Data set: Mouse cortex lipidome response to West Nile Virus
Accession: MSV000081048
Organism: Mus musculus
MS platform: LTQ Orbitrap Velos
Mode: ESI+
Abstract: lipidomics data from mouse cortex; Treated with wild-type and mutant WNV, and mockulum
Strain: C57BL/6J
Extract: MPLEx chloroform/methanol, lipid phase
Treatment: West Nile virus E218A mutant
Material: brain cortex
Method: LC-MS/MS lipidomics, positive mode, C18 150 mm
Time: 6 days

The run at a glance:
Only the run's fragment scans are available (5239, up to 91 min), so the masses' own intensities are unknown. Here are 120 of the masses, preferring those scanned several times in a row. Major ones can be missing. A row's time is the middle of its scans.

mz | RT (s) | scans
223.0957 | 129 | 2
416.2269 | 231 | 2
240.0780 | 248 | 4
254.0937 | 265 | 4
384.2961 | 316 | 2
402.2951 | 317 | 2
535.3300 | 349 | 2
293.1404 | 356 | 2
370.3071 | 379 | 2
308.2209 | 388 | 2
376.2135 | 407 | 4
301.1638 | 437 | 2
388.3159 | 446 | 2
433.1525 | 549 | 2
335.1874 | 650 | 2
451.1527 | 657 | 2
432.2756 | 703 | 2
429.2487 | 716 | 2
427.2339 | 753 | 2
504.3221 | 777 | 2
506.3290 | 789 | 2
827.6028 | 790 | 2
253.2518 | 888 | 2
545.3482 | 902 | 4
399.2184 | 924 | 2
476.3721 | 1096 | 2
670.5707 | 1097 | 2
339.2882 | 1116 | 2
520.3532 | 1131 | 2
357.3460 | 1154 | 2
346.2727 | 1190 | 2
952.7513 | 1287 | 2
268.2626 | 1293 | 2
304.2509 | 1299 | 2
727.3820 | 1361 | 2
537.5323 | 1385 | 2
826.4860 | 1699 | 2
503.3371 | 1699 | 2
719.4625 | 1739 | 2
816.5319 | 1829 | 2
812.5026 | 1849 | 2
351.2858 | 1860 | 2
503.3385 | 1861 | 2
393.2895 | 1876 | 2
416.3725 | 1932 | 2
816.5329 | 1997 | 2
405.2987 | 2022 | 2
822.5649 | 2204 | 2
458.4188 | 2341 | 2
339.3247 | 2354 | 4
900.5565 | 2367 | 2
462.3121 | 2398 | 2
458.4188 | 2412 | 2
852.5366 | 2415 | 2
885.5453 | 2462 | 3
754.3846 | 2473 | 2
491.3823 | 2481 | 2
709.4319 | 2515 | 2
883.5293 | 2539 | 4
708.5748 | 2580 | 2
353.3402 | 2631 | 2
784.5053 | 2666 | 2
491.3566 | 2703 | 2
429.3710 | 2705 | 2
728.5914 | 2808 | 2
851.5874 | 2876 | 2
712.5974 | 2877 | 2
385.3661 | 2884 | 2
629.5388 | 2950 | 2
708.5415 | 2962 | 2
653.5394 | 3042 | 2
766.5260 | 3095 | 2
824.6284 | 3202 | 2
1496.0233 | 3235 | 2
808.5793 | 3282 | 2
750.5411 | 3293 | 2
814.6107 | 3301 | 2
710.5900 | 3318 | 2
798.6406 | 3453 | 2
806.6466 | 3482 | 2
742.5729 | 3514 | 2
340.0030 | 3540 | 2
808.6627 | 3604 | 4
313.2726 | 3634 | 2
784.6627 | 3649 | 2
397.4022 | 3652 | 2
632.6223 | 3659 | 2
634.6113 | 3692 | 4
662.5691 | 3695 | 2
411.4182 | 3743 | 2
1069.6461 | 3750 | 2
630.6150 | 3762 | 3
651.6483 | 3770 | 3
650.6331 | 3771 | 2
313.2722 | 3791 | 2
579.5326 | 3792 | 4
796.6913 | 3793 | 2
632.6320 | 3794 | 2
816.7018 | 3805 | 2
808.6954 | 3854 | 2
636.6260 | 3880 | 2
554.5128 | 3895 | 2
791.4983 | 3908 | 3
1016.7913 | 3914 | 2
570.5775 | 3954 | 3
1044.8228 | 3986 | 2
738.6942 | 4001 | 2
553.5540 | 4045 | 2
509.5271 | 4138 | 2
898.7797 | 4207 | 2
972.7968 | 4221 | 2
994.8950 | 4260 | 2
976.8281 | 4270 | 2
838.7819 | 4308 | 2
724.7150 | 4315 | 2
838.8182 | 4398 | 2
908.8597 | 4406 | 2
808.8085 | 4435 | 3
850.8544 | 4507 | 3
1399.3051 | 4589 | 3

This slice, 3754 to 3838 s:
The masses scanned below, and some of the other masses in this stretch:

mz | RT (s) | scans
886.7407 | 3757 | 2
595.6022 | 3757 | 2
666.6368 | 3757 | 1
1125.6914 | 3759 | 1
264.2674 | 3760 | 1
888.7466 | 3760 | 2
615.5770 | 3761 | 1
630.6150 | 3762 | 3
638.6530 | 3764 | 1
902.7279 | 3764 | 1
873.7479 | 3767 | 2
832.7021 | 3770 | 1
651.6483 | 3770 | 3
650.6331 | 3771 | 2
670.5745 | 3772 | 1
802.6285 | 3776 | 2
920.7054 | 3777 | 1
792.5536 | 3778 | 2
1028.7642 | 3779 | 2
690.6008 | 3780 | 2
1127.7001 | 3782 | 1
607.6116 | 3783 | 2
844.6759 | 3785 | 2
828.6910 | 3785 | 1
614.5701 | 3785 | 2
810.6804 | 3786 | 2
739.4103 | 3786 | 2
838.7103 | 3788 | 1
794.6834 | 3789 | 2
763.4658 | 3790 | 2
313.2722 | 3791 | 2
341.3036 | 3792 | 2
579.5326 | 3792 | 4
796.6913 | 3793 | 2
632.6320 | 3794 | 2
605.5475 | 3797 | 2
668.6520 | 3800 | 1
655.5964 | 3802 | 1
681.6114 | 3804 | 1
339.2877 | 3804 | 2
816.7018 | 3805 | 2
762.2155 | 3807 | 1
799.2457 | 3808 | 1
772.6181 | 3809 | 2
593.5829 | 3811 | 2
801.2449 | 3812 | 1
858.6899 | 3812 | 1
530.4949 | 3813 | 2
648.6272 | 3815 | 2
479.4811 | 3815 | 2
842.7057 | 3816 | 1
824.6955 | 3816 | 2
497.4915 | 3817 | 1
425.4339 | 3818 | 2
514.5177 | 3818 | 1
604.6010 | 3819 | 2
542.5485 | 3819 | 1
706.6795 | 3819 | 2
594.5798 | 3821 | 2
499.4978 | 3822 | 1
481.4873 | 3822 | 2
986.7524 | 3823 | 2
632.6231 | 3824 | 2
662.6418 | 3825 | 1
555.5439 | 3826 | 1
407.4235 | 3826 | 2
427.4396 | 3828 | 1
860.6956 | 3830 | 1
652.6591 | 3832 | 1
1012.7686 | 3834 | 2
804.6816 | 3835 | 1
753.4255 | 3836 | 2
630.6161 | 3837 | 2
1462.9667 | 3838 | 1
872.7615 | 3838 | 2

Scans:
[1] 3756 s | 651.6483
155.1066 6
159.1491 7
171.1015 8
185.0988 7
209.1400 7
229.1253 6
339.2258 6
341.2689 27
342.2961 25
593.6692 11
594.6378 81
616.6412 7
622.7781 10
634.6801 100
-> Small ions: 171.1015 C9H15O3+, 159.1491 C8H19N2O+, 155.1066 C9H15O2+.

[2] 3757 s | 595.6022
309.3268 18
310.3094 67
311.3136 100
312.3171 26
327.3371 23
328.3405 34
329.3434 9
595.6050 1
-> Best ion formula, uncertain: C38H77N2O2+. The selected precursor is its M+2 isotope peak.

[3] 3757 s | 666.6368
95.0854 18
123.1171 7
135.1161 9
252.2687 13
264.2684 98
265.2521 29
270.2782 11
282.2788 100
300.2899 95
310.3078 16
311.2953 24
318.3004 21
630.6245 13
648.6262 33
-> Tentatively the lipid Cer 42:1;O3 (C42H83NO4, [M+H]+). (p = 0.56).
Annotated peaks: 648.6262 = C42H82NO3+ (H2O lost); 318.3004 = C18H40NO3+; 311.2953 = C20H39O2+; 300.2899 = C18H38NO2+; 282.2788 = C18H36NO+; 270.2782 = C17H36NO+; 265.2521 = C18H33O+; 264.2684 = C18H34N+; 252.2687 = C17H34N+; 135.1161 = C10H15+; 123.1171 = C9H15+; 95.0854 = C7H11+

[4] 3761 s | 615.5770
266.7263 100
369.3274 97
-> Ion formula C38H76N2NaO2+; adduct and structure open. This ion alone may not settle the call.

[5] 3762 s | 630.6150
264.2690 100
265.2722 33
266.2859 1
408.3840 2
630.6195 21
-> Ion C42H80NO2+, likely [M+H-H2O]+ of C42H81NO3; structure open. (p = 0.84). Class: Sphingolipids.
Annotated peaks: 630.6195 = C42H80NO2+ precursor; 264.2690 = C18H34N+

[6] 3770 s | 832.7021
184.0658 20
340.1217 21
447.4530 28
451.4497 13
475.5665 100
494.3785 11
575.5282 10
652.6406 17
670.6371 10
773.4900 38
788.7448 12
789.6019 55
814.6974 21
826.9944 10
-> Best ion formula, uncertain: C48H97NO7P+. The selected precursor is its M+2 isotope peak.

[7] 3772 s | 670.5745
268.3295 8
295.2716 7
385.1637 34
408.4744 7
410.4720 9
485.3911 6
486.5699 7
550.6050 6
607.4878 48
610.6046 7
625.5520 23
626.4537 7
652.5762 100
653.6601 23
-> Best ion formula, uncertain: C43H76NO4+.

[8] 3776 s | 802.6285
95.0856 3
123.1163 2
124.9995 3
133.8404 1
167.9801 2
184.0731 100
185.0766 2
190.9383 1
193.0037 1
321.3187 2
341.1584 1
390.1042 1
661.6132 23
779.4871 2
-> Ion formula C45H89NO8P+; adduct and structure open. (p = 0.99). Class: Glycerophospholipids.
Annotated peaks: 661.6132 = C43H81O4+; 184.0731 = C5H15NO4P+

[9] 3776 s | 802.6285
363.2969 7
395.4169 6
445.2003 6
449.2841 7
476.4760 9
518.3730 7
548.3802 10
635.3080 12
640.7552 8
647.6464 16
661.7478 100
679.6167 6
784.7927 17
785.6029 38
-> Ion formula C45H89NO8P+; adduct and structure open. A better scan would help confirm this.

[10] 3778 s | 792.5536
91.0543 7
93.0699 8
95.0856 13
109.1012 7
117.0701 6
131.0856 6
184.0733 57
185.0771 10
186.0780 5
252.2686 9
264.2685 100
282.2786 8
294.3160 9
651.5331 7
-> Ion formula C45H79NO8P+; adduct and structure open. (p = 1.00). Class: Glycerophospholipids.
Annotated peaks: 294.3160 = C20H40N+; 282.2786 = C18H36NO+; 264.2685 = C18H34N+; 252.2686 = C17H34N+; 184.0733 = C5H15NO4P+; 131.0856 = C10H11+; 117.0701 = C9H9+; 109.1012 = C8H13+; 95.0856 = C7H11+; 93.0699 = C7H9+; 91.0543 = C7H7+

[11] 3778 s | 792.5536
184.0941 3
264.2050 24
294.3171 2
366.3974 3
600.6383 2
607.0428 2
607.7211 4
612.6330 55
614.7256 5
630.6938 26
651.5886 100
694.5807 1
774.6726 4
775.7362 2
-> Ion formula C45H79NO8P+; adduct and structure open. A better scan would help confirm this.

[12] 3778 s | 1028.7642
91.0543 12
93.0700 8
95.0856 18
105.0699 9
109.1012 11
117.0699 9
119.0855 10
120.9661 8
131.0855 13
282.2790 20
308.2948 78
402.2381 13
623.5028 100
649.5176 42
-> Small ions: 131.0855 C10H11+, 119.0855 C9H11+, 117.0699 C9H9+, 109.1012 C8H13+, 105.0699 C8H9+, 95.0856 C7H11+, 93.0700 C7H9+, 91.0543 C7H7+.

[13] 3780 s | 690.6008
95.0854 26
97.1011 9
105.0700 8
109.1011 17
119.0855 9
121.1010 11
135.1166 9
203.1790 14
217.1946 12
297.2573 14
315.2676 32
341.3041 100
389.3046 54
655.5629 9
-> [M+NH4]+ of DG 18:0_22:4, C43H76O5 (rule-based lipid annotation).
Annotated peaks: 655.5629 = C43H75O4+ (H2O + NH3 lost); 389.3046 = C25H41O3+; 341.3041 = C21H41O3+; 315.2676 = C22H35O+; 297.2573 = C22H33+; 217.1946 = C16H25+; 203.1790 = C15H23+; 135.1166 = C10H15+; 121.1010 = C9H13+; 119.0855 = C9H11+; 109.1011 = C8H13+; 105.0700 = C8H9+; 97.1011 = C7H13+; 95.0854 = C7H11+

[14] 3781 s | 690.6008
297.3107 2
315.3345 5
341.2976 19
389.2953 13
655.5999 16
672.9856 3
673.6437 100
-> Reads as inorganic or metal-containing ion. (p = 0.80)

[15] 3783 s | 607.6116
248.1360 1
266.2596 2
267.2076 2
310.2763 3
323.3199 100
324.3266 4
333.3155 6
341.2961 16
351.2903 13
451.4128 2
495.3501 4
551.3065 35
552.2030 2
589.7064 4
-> Ion formula C39H79N2O2+; adduct and structure open. A better scan would help confirm this.

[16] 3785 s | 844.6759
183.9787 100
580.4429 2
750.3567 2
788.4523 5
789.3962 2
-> Ion C48H95NO8P+, likely [M+H]+ of C48H94NO8P; structure open. (p = 0.80)

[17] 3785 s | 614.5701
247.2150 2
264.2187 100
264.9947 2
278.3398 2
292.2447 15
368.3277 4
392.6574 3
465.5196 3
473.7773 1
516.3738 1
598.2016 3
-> Best ion formula, uncertain: C37H76NO5+. A better scan would help confirm this.

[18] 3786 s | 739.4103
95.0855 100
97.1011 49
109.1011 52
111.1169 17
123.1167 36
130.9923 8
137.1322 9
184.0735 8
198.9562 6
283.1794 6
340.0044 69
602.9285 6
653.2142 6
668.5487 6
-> Small ions: 137.1322 C10H17+, 123.1167 C9H15+, 111.1169 C8H15+, 109.1011 C8H13+, 97.1011 C7H13+, 95.0855 C7H11+.

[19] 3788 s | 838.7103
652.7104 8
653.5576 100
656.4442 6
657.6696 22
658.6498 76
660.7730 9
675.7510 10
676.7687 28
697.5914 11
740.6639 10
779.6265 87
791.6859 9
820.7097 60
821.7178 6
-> Ion C50H96NO8+, likely [M+H]+ of C50H95NO8; structure open.

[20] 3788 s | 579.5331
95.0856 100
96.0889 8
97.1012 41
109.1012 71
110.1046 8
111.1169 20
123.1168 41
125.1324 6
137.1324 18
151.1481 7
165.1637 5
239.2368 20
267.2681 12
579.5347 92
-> Best ion formula, uncertain: C37H71O4+.
Annotated peaks: 579.5347 = C37H71O4+ precursor; 267.2681 = C18H35O+; 239.2368 = C16H31O+; 165.1637 = C12H21+; 151.1481 = C11H19+; 137.1324 = C10H17+; 125.1324 = C9H17+; 123.1168 = C9H15+; 111.1169 = C8H15+; 109.1012 = C8H13+; 97.1012 = C7H13+; 95.0856 = C7H11+

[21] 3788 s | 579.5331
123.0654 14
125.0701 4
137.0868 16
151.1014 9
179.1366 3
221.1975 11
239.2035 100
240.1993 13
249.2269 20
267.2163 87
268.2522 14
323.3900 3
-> Ion formula C37H71O4+; adduct and structure open. A better scan would help confirm this.

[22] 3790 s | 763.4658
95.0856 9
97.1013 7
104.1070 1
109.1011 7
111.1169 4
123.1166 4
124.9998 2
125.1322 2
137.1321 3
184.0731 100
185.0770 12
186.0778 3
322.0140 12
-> Small ions: 109.1011 C8H13+, 97.1013 C7H13+, 95.0856 C7H11+.

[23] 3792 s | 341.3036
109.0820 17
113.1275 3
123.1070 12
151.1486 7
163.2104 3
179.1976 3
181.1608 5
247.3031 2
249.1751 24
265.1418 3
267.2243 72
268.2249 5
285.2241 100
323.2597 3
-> Ion formula C21H41O3+; adduct and structure open. A better scan would help confirm this. Much of the strong signal is not assigned to this ion.

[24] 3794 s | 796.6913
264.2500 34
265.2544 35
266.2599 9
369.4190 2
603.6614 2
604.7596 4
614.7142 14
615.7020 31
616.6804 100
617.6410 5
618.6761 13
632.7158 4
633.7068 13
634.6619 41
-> Ion formula C48H92NO7+; adduct and structure open. The selected precursor is its M+2 isotope peak.

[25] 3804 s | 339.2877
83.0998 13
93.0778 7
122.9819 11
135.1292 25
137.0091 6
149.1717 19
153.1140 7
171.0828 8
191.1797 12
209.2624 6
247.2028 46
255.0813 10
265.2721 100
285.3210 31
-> Ion formula C21H39O3+; adduct and structure open. A better scan would help confirm this.

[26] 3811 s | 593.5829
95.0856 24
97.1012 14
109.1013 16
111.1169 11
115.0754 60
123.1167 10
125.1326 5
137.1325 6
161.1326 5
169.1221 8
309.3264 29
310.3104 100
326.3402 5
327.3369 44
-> Small ions: 169.1221 C10H17O2+, 137.1325 C10H17+, 123.1167 C9H15+, 115.0754 C6H11O2+, 111.1169 C8H15+, 109.1013 C8H13+, 97.1012 C7H13+, 95.0856 C7H11+.

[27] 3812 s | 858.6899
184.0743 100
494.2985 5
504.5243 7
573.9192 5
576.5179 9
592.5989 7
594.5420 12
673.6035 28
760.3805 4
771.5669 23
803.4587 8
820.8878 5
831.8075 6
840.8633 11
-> [M+H]+ of PC 41:1, C49H96NO8P (rule-based lipid annotation).

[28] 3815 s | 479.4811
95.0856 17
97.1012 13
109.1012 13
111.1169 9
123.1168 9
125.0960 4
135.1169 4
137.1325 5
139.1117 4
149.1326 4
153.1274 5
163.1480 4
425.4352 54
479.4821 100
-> Best ion formula, uncertain: C32H63O2+. (p = 0.58).
Annotated peaks: 479.4821 = C32H63O2+ precursor; 425.4352 = C28H57O2+ (C4H6 lost); 163.1480 = C12H19+; 153.1274 = C10H17O+; 149.1326 = C11H17+; 139.1117 = C9H15O+; 137.1325 = C10H17+; 135.1169 = C10H15+; 125.0960 = C8H13O+; 123.1168 = C9H15+; 111.1169 = C8H15+; 109.1012 = C8H13+; 97.1012 = C7H13+; 95.0856 = C7H11+

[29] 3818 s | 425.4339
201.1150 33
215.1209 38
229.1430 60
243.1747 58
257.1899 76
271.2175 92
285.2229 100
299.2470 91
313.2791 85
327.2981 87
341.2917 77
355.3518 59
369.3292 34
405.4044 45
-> Best ion formula, uncertain: C28H57O2+. Much of the strong signal is not assigned to this ion.

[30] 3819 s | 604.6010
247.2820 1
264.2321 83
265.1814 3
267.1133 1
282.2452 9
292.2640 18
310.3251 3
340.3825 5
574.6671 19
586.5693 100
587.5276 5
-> Likely the lipid Cer 40:1;O2 (C40H79NO3, [M+H-H2O]+). A better scan would help confirm this. (p = 0.70).
Annotated peaks: 586.5693 = C40H74O2+•; 292.2640 = C19H34NO+; 264.2321 = C17H30NO+

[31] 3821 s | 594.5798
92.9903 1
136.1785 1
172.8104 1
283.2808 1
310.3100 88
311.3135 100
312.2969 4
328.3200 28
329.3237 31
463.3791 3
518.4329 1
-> Ion C38H76NO3+, likely [M+H]+ of C38H75NO3; structure open. Much of the strong signal is not assigned to this ion.

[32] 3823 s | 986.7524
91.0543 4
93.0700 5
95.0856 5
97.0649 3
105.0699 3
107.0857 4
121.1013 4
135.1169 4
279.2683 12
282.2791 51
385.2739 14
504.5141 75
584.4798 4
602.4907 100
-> Best ion formula, uncertain: C59H105NO8P+. (p = 0.59).
Annotated peaks: 584.4798 = C34H67NO4P+; 504.5141 = C34H66NO+; 385.2739 = C25H37O3+; 282.2791 = C18H36NO+; 279.2683 = C19H35O+; 121.1013 = C9H13+; 95.0856 = C7H11+; 93.0700 = C7H9+
Candidates for C59H104NO8P [M+H]+, with the chance of each: CCC=CCC=CCC=CCC=CCC=CCC=CCCC(=O)OC(COC=CCCCCCCCCCCCCCC)COP(=O)(O)OCCNC(=O)CCCCCCCCCCCCCCC 0.41; other 0.59

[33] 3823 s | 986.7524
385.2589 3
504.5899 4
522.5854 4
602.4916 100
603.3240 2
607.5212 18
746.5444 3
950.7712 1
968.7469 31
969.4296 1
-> Best ion formula, uncertain: C59H105NO8P+. (p = 0.59).
Annotated peaks: 968.7469 = C59H103NO7P+ (H2O lost); 607.5212 = C38H72O3P+

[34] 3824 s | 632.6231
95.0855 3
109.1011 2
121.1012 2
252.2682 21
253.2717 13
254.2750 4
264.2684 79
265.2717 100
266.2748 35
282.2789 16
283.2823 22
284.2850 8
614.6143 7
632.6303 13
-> Best ion formula, uncertain: C42H80NO2+. The selected precursor is its M+2 isotope peak.

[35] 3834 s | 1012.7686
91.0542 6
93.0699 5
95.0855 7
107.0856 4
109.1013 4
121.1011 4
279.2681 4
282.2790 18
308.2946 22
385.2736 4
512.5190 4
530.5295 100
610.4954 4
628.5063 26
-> Small ions: 95.0855 C7H11+, 93.0699 C7H9+, 91.0542 C7H7+.

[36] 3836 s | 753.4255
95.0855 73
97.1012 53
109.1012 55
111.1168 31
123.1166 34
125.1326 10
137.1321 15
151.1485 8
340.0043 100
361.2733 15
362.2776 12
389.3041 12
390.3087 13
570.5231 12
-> Small ions: 151.1485 C11H19+, 137.1321 C10H17+, 125.1326 C9H17+, 123.1166 C9H15+, 111.1168 C8H15+, 109.1012 C8H13+, 97.1012 C7H13+, 95.0855 C7H11+.

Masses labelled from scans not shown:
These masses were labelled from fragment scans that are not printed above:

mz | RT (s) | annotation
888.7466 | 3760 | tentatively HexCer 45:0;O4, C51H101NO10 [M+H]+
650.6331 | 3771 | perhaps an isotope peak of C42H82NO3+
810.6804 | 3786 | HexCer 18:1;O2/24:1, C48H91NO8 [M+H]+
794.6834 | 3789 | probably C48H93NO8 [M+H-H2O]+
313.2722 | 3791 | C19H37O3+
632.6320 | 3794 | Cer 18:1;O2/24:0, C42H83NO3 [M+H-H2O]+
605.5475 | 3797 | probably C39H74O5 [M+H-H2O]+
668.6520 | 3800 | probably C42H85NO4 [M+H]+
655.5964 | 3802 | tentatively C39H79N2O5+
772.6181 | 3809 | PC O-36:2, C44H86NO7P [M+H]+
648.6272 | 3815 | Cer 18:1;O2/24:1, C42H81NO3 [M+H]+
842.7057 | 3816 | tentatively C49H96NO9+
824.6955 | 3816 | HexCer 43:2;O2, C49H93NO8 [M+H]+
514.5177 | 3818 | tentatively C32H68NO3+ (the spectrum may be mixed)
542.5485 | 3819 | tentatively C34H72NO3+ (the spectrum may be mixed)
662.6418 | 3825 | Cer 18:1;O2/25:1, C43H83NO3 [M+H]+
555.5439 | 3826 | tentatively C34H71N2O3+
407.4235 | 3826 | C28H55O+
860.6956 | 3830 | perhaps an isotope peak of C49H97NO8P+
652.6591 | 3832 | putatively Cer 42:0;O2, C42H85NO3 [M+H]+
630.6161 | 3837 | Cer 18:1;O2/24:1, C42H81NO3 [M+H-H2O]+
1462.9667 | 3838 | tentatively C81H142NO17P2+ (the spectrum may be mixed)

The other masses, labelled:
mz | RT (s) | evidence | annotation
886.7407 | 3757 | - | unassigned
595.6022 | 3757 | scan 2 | perhaps an isotope peak of C38H77N2O2+
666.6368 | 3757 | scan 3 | tentatively Cer 42:1;O3, C42H83NO4 [M+H]+
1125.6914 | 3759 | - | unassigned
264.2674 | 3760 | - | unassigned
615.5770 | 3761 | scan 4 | probably C38H76N2NaO2+
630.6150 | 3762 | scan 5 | probably C42H81NO3 [M+H-H2O]+
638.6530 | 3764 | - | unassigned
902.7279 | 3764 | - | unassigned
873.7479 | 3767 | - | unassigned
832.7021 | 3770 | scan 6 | perhaps an isotope peak of C48H97NO7P+
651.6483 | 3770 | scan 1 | unassigned
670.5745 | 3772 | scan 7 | tentatively C43H76NO4+
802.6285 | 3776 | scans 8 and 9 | C45H89NO8P+
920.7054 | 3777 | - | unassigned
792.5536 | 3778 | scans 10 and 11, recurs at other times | C45H79NO8P+ (perhaps background, or a peak's tail)
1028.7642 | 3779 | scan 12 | unassigned
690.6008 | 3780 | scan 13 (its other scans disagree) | DG 18:0_22:4, C43H76O5 [M+NH4]+
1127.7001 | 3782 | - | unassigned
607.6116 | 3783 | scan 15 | probably C39H79N2O2+
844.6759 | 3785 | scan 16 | probably C48H94NO8P [M+H]+
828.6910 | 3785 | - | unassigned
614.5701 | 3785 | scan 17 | tentatively C37H76NO5+
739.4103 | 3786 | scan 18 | unassigned
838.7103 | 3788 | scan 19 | probably C50H95NO8 [M+H]+
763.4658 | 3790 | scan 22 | unassigned
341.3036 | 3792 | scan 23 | probably C21H41O3+ (the spectrum may be mixed)
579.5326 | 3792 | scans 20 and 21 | tentatively C37H71O4+
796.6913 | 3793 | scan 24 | perhaps an isotope peak of C48H92NO7+
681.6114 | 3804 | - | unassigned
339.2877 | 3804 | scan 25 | probably C21H39O3+
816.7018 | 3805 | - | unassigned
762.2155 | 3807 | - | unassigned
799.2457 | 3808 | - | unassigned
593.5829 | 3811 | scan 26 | unassigned
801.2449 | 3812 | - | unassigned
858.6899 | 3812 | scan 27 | PC 41:1, C49H96NO8P [M+H]+
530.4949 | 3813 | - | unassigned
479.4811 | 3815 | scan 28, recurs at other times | tentatively C32H63O2+ (perhaps background, or a peak's tail)
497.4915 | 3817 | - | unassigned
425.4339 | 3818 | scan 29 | tentatively C28H57O2+ (the spectrum may be mixed)
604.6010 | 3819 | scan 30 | likely Cer 40:1;O2, C40H79NO3 [M+H-H2O]+
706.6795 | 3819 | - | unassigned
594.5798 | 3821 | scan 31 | probably C38H75NO3 [M+H]+ (the spectrum may be mixed)
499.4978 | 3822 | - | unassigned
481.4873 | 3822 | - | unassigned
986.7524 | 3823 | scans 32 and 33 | tentatively C59H105NO8P+
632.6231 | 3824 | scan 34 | perhaps an isotope peak of C42H80NO2+
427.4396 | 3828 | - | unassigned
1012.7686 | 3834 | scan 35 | unassigned
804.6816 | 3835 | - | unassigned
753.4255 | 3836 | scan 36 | unassigned
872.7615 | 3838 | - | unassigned